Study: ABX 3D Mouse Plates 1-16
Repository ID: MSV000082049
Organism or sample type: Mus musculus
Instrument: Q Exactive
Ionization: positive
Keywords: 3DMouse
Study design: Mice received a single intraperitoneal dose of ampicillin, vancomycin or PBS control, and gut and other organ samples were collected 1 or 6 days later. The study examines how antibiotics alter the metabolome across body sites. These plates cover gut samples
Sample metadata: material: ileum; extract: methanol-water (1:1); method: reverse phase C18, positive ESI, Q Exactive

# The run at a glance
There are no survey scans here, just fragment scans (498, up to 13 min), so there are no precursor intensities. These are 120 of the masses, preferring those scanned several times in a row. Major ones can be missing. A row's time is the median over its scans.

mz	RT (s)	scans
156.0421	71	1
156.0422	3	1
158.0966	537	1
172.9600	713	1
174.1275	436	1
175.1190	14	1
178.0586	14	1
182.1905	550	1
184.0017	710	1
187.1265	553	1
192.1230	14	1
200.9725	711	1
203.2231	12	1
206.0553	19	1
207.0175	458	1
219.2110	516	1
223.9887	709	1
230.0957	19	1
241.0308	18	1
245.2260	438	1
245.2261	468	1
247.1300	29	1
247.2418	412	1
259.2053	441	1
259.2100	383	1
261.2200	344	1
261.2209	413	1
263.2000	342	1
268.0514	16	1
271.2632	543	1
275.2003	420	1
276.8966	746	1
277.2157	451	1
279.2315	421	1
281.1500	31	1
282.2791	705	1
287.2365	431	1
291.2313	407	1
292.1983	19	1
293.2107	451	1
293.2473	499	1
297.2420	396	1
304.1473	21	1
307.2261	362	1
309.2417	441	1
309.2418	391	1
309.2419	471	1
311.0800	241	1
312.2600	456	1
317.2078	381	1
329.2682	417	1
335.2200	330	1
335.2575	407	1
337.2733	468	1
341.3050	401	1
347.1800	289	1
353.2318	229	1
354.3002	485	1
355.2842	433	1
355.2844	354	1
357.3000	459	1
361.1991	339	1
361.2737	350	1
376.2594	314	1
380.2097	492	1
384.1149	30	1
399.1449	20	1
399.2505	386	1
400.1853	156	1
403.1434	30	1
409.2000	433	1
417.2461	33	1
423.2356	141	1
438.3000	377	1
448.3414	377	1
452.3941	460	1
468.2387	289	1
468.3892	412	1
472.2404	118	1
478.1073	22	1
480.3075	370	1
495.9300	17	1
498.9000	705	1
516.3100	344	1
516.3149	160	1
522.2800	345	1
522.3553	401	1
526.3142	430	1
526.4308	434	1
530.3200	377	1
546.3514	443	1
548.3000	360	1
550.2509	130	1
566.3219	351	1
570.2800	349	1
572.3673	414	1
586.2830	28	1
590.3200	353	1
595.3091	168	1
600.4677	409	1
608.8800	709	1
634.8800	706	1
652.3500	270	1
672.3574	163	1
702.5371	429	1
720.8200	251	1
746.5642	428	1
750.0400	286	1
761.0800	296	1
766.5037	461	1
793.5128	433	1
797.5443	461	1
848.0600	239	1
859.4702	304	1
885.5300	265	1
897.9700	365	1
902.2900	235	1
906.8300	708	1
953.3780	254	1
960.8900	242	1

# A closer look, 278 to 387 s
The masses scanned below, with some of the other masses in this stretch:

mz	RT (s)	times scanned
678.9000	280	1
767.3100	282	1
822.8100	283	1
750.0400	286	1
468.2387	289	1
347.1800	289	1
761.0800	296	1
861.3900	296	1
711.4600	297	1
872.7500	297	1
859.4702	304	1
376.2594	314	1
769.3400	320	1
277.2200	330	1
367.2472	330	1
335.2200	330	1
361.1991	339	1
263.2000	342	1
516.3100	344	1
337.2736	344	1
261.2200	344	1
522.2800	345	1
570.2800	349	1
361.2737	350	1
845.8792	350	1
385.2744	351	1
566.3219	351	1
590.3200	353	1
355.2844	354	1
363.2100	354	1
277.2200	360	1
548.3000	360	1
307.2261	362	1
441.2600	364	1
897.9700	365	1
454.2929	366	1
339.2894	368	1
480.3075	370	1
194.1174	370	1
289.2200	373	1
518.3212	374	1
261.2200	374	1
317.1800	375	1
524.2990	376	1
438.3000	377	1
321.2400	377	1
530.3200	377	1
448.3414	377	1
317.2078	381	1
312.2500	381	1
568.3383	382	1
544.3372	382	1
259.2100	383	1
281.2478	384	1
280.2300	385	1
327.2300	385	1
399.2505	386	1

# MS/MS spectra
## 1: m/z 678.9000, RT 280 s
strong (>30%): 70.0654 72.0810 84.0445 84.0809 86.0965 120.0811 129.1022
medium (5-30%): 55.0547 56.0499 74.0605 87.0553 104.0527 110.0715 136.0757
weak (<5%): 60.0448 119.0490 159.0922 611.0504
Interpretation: By mass alone: 136.0757 C8H10NO+, 129.1022 C6H13N2O+, 120.0811 C8H10N+, 110.0715 C5H8N3+, 87.0553 C3H7N2O+, 86.0965 C5H12N+, 84.0809 C5H10N+, 84.0445 C4H6NO+, 74.0605 C3H8NO+, 72.0810 C4H10N+, 70.0654 C4H8N+, 56.0499 C3H6N+, 55.0547 C4H7+.

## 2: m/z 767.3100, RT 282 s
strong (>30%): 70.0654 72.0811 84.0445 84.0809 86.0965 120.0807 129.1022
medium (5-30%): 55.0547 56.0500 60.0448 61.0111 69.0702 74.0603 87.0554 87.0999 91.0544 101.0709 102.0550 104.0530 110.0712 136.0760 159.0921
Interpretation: By mass alone: 159.0921 C10H11N2+, 136.0760 C8H10NO+, 129.1022 C6H13N2O+, 120.0807 C8H10N+, 110.0712 C5H8N3+, 102.0550 C4H8NO2+, 101.0709 C4H9N2O+, 91.0544 C7H7+, 87.0554 C3H7N2O+, 86.0965 C5H12N+, 84.0809 C5H10N+, 84.0445 C4H6NO+, 74.0603 C3H8NO+, 72.0811 C4H10N+, 70.0654 C4H8N+, 69.0702 C5H9+, 60.0448 C2H6NO+, 56.0500 C3H6N+, 55.0547 C4H7+.

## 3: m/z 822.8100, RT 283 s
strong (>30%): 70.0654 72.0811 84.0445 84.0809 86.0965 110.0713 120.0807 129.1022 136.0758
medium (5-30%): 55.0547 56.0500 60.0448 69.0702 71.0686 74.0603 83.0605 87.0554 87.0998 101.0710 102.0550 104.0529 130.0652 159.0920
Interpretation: By mass alone: 159.0920 C10H11N2+, 136.0758 C8H10NO+, 130.0652 C9H8N+, 129.1022 C6H13N2O+, 120.0807 C8H10N+, 110.0713 C5H8N3+, 102.0550 C4H8NO2+, 101.0710 C4H9N2O+, 87.0554 C3H7N2O+, 86.0965 C5H12N+, 84.0809 C5H10N+, 84.0445 C4H6NO+, 83.0605 C4H7N2+, 74.0603 C3H8NO+, 72.0811 C4H10N+, 70.0654 C4H8N+, 69.0702 C5H9+, 60.0448 C2H6NO+, 56.0500 C3H6N+, 55.0547 C4H7+.

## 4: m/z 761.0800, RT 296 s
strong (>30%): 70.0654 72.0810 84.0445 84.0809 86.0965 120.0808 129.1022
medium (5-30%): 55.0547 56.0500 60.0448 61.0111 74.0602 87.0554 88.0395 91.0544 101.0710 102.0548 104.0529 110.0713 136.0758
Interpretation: By mass alone: 136.0758 C8H10NO+, 129.1022 C6H13N2O+, 120.0808 C8H10N+, 110.0713 C5H8N3+, 102.0548 C4H8NO2+, 101.0710 C4H9N2O+, 91.0544 C7H7+, 88.0395 C3H6NO2+, 87.0554 C3H7N2O+, 86.0965 C5H12N+, 84.0809 C5H10N+, 84.0445 C4H6NO+, 74.0602 C3H8NO+, 72.0810 C4H10N+, 70.0654 C4H8N+, 60.0448 C2H6NO+, 56.0500 C3H6N+, 55.0547 C4H7+.

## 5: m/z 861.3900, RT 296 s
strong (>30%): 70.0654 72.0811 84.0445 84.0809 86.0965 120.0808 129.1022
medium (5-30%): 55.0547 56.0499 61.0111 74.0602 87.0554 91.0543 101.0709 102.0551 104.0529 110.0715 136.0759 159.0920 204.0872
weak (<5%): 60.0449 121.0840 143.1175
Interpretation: By mass alone: 159.0920 C10H11N2+, 136.0759 C8H10NO+, 129.1022 C6H13N2O+, 120.0808 C8H10N+, 110.0715 C5H8N3+, 102.0551 C4H8NO2+, 101.0709 C4H9N2O+, 91.0543 C7H7+, 87.0554 C3H7N2O+, 86.0965 C5H12N+, 84.0809 C5H10N+, 84.0445 C4H6NO+, 74.0602 C3H8NO+, 72.0811 C4H10N+, 70.0654 C4H8N+, 56.0499 C3H6N+, 55.0547 C4H7+.

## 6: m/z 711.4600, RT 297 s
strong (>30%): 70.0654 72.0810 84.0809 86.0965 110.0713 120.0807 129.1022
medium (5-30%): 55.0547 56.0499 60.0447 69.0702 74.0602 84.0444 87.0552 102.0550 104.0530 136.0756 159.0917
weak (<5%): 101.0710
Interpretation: By mass alone: 159.0917 C10H11N2+, 136.0756 C8H10NO+, 129.1022 C6H13N2O+, 120.0807 C8H10N+, 110.0713 C5H8N3+, 102.0550 C4H8NO2+, 87.0552 C3H7N2O+, 86.0965 C5H12N+, 84.0809 C5H10N+, 84.0444 C4H6NO+, 74.0602 C3H8NO+, 72.0810 C4H10N+, 70.0654 C4H8N+, 69.0702 C5H9+, 60.0447 C2H6NO+, 56.0499 C3H6N+, 55.0547 C4H7+.

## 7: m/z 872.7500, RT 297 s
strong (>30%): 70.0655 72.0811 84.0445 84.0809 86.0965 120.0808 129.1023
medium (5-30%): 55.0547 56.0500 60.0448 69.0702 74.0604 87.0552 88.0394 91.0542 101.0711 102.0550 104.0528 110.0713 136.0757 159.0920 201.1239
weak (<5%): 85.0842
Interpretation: By mass alone: 159.0920 C10H11N2+, 136.0757 C8H10NO+, 129.1023 C6H13N2O+, 120.0808 C8H10N+, 110.0713 C5H8N3+, 102.0550 C4H8NO2+, 101.0711 C4H9N2O+, 91.0542 C7H7+, 88.0394 C3H6NO2+, 87.0552 C3H7N2O+, 86.0965 C5H12N+, 84.0809 C5H10N+, 84.0445 C4H6NO+, 74.0604 C3H8NO+, 72.0811 C4H10N+, 70.0655 C4H8N+, 69.0702 C5H9+, 60.0448 C2H6NO+, 56.0500 C3H6N+, 55.0547 C4H7+.

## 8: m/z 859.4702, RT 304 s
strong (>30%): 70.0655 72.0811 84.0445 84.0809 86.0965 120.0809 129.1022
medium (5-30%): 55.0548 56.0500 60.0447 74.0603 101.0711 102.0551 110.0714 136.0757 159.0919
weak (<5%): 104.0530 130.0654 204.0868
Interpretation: By mass alone: 159.0919 C10H11N2+, 136.0757 C8H10NO+, 129.1022 C6H13N2O+, 120.0809 C8H10N+, 110.0714 C5H8N3+, 102.0551 C4H8NO2+, 101.0711 C4H9N2O+, 86.0965 C5H12N+, 84.0809 C5H10N+, 84.0445 C4H6NO+, 74.0603 C3H8NO+, 72.0811 C4H10N+, 70.0655 C4H8N+, 60.0447 C2H6NO+, 56.0500 C3H6N+, 55.0548 C4H7+.

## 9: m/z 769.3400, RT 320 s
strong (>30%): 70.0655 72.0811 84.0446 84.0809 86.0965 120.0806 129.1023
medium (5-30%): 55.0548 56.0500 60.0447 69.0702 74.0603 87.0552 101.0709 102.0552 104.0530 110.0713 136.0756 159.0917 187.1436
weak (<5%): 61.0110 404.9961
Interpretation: By mass alone: 159.0917 C10H11N2+, 136.0756 C8H10NO+, 129.1023 C6H13N2O+, 120.0806 C8H10N+, 110.0713 C5H8N3+, 102.0552 C4H8NO2+, 101.0709 C4H9N2O+, 87.0552 C3H7N2O+, 86.0965 C5H12N+, 84.0809 C5H10N+, 84.0446 C4H6NO+, 74.0603 C3H8NO+, 72.0811 C4H10N+, 70.0655 C4H8N+, 69.0702 C5H9+, 60.0447 C2H6NO+, 56.0500 C3H6N+, 55.0548 C4H7+.

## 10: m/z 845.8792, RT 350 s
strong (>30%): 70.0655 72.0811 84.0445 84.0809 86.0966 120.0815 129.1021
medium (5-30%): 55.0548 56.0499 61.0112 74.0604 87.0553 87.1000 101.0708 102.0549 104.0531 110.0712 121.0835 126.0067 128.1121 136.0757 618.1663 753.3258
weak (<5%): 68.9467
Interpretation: By mass alone: 136.0757 C8H10NO+, 129.1021 C6H13N2O+, 120.0815 C8H10N+, 110.0712 C5H8N3+, 102.0549 C4H8NO2+, 101.0708 C4H9N2O+, 87.0553 C3H7N2O+, 86.0966 C5H12N+, 84.0809 C5H10N+, 84.0445 C4H6NO+, 74.0604 C3H8NO+, 72.0811 C4H10N+, 70.0655 C4H8N+, 56.0499 C3H6N+, 55.0548 C4H7+.

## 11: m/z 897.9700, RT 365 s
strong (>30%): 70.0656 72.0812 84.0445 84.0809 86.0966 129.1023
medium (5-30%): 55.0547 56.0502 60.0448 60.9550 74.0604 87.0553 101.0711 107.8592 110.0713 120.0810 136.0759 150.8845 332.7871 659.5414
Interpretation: By mass alone: 136.0759 C8H10NO+, 129.1023 C6H13N2O+, 120.0810 C8H10N+, 110.0713 C5H8N3+, 101.0711 C4H9N2O+, 87.0553 C3H7N2O+, 86.0966 C5H12N+, 84.0809 C5H10N+, 84.0445 C4H6NO+, 74.0604 C3H8NO+, 72.0812 C4H10N+, 70.0656 C4H8N+, 60.0448 C2H6NO+, 56.0502 C3H6N+, 55.0547 C4H7+.

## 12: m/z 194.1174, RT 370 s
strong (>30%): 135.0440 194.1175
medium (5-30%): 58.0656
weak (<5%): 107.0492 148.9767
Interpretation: [M]+ of C11H16NO2; best candidate, uncertain: (4-carboxyphenyl)methyl-trimethylazanium, C[N+](C)(C)Cc1ccc(C(=O)O)cc1. (p = 0.58).
Structure candidates for C11H16NO2 [M]+, most likely first:
- (4-carboxyphenyl)methyl-trimethylazanium, C[N+](C)(C)Cc1ccc(C(=O)O)cc1 (0.58)
- (3-carboxyphenyl)methyl-trimethylazanium, C[N+](C)(C)Cc1cccc(C(=O)O)c1 (0.06)
- something else (0.36)
Assigned peaks:
- 194.1175 = precursor
- 135.0440 = C8H7O2+ loss of C3H9N
- 107.0492 = C7H7O+ loss of C4H9NO
- 58.0656 = C3H8N+

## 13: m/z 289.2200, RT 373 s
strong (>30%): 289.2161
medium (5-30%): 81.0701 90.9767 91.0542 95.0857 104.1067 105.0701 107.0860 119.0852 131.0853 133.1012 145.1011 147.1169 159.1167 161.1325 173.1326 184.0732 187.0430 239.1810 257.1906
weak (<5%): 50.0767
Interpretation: By mass alone: 104.1067 C5H14NO+, 81.0701 C6H9+.

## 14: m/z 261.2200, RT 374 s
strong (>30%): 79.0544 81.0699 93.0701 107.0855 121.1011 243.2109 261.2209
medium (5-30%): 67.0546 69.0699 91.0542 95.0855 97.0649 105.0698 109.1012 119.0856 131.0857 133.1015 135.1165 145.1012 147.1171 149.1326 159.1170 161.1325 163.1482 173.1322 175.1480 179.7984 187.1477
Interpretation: Tentatively the lipid FA 18:3 (C18H30O2, [M+H-H2O]+). (p = 0.53).
Assigned peaks:
- 261.2209 = precursor
- 243.2109 = C18H27+ loss of H2O
- 187.1477 = C14H19+ loss of C4H10O
- 175.1480 = C13H19+ loss of C5H10O
- 173.1322 = C13H17+ loss of C5H12O
- 163.1482 = C12H19+ loss of C6H10O
- 161.1325 = C12H17+
- 159.1170 = C12H15+
- 149.1326 = C11H17+
- 147.1171 = C11H15+
- 145.1012 = C11H13+
- 135.1165 = C10H15+
- 133.1015 = C10H13+
- 131.0857 = C10H11+
- 121.1011 = C9H13+
- 119.0856 = C9H11+
- 109.1012 = C8H13+
- 107.0855 = C8H11+
- 105.0698 = C8H9+
- 97.0649 = C6H9O+
- 95.0855 = C7H11+
- 93.0701 = C7H9+
- 91.0542 = C7H7+
- 81.0699 = C6H9+
- 79.0544 = C6H7+
- 69.0699 = C5H9+
- 67.0546 = C5H7+

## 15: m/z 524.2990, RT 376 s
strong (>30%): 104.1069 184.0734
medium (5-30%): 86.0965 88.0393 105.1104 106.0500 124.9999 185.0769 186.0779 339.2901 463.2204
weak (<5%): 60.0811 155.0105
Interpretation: Probably LPS 18:1, C24H46NO9P, as [M+H]+. (p = 0.89).
Assigned peaks:
- 339.2901 = C21H39O3+
- 184.0734 = C5H15NO4P+
- 155.0105 = C3H8O5P+
- 124.9999 = C2H6O4P+
- 106.0500 = C3H8NO3+
- 104.1069 = C5H14NO+
- 88.0393 = C3H6NO2+
- 86.0965 = C5H12N+
- 60.0811 = C3H10N+

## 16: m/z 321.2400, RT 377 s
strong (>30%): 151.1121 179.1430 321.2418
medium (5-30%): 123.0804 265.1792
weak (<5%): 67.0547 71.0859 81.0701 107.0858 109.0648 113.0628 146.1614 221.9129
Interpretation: Tentative composition C18H34NaO3+. This ion alone may not settle the call. (p = 0.77).
Assigned peaks:
- 321.2418 = precursor
- 179.1430 = C12H19O+
- 151.1121 = C10H15O+
- 123.0804 = C8H11O+
- 109.0648 = C7H9O+
- 107.0858 = C8H11+
- 81.0701 = C6H9+
- 71.0859 = C5H11+
- 67.0547 = C5H7+

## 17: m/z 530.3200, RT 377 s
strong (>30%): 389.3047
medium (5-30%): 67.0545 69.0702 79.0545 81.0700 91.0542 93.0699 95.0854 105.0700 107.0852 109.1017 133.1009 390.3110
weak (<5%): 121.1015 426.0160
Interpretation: Tentatively the lipid LPC 17:1 or its isomer PC O-17:1 (C25H50NO7P, [M+Na]+). A better scan would help confirm this. (p = 0.63).
Assigned peaks:
- 133.1009 = C10H13+
- 121.1015 = C9H13+
- 109.1017 = C8H13+
- 107.0852 = C8H11+
- 105.0700 = C8H9+
- 95.0854 = C7H11+
- 93.0699 = C7H9+
- 91.0542 = C7H7+
- 81.0700 = C6H9+
- 79.0545 = C6H7+
- 69.0702 = C5H9+
- 67.0545 = C5H7+

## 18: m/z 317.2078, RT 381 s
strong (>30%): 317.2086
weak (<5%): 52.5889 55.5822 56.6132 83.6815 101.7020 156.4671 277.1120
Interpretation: Tentative composition C18H30NaO3+. This ion alone may not settle the call.

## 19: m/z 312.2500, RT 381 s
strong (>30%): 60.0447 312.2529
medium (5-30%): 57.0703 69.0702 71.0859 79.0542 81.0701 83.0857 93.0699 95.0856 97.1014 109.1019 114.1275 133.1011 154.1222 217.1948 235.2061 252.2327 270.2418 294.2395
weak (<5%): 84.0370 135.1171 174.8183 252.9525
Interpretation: Losses from the precursor: H2O to 294.2395. By mass alone: 114.1275 C7H16N+, 109.1019 C8H13+, 97.1014 C7H13+, 95.0856 C7H11+, 93.0699 C7H9+, 83.0857 C6H11+, 81.0701 C6H9+, 79.0542 C6H7+, 71.0859 C5H11+, 69.0702 C5H9+, 60.0447 C2H6NO+, 57.0703 C4H9+.

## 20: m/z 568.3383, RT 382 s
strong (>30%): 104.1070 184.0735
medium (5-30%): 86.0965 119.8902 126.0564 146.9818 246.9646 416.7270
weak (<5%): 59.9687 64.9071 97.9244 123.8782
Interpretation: Probably LPC 22:6, C30H50NO7P, as [M+H]+. A better scan would help confirm this. (p = 0.79).
Assigned peaks:
- 184.0735 = C5H15NO4P+
- 104.1070 = C5H14NO+
- 86.0965 = C5H12N+

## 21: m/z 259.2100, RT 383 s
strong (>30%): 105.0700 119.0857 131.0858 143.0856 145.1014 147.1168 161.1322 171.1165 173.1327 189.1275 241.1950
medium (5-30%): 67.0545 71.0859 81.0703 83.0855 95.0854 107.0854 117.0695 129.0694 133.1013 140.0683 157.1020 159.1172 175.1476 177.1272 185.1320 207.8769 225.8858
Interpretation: By mass alone: 83.0855 C6H11+, 71.0859 C5H11+.

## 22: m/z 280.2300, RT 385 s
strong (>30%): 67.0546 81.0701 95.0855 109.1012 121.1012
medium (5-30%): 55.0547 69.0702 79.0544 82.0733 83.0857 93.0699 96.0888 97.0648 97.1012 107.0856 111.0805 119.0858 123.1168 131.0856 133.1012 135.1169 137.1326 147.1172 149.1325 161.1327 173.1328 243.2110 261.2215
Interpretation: By mass alone: 79.0544 C6H7+, 69.0702 C5H9+, 67.0546 C5H7+, 55.0547 C4H7+.

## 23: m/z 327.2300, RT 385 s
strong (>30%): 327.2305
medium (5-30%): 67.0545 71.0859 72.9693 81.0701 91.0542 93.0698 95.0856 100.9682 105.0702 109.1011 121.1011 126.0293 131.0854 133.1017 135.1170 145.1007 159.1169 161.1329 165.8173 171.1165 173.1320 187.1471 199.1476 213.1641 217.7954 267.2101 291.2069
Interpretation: Likely formula C20H32O2 ([M+Na]+, ion C20H32NaO2+). (p = 0.82).
Assigned peaks:
- 327.2305 = precursor
- 267.2101 = C20H27+
- 213.1641 = C16H21+
- 199.1476 = C15H19+
- 173.1320 = C13H17+
- 171.1165 = C13H15+
- 161.1329 = C12H17+
- 159.1169 = C12H15+
- 145.1007 = C11H13+
- 135.1170 = C10H15+
- 133.1017 = C10H13+
- 131.0854 = C10H11+
- 121.1011 = C9H13+
- 109.1011 = C8H13+
- 105.0702 = C8H9+
- 95.0856 = C7H11+
- 93.0698 = C7H9+
- 91.0542 = C7H7+
- 81.0701 = C6H9+
- 71.0859 = C5H11+
- 67.0545 = C5H7+

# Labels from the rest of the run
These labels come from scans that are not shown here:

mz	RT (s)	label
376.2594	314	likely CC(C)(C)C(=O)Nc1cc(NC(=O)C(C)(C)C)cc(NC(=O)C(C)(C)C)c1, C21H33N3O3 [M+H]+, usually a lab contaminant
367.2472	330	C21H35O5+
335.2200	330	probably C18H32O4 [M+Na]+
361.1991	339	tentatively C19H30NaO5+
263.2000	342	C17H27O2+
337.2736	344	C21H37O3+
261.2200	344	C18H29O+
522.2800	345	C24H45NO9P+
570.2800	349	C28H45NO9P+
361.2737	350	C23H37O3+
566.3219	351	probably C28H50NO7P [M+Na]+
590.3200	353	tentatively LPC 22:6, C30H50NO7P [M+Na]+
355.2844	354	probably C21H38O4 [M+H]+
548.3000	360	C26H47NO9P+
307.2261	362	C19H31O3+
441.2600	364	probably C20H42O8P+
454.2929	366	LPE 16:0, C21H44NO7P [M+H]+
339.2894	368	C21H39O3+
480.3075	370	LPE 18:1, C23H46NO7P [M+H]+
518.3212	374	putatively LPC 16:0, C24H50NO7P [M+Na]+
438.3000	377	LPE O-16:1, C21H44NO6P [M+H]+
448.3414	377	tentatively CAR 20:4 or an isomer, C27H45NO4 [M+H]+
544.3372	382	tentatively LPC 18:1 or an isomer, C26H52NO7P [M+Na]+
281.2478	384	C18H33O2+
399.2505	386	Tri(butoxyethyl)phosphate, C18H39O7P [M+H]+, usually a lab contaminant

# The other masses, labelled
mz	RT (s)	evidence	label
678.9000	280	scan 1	no label
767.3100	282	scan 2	no label
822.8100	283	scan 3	no label
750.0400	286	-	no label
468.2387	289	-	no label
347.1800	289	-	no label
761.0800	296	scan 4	no label
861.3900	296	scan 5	no label
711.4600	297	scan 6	no label
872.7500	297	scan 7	no label
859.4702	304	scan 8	no label
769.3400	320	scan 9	no label
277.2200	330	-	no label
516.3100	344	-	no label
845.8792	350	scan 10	no label
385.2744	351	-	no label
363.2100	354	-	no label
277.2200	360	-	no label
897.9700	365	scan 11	no label
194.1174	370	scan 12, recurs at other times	tentatively (4-carboxyphenyl)methyl-trimethylazanium, C11H16NO2 [M]+, usually a lab contaminant (perhaps background, or a peak's tail)
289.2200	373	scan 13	no label
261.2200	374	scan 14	tentatively FA 18:3, C18H30O2 [M+H-H2O]+
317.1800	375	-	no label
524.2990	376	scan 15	likely LPS 18:1, C24H46NO9P [M+H]+
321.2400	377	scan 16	tentatively C18H34NaO3+
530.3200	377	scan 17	tentatively LPC 17:1 or its isomer PC O-17:1, C25H50NO7P [M+Na]+
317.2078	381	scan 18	tentatively C18H30NaO3+
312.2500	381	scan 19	no label
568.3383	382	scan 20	likely LPC 22:6, C30H50NO7P [M+H]+
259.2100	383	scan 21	no label
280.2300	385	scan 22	no label
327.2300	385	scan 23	probably C20H32O2 [M+Na]+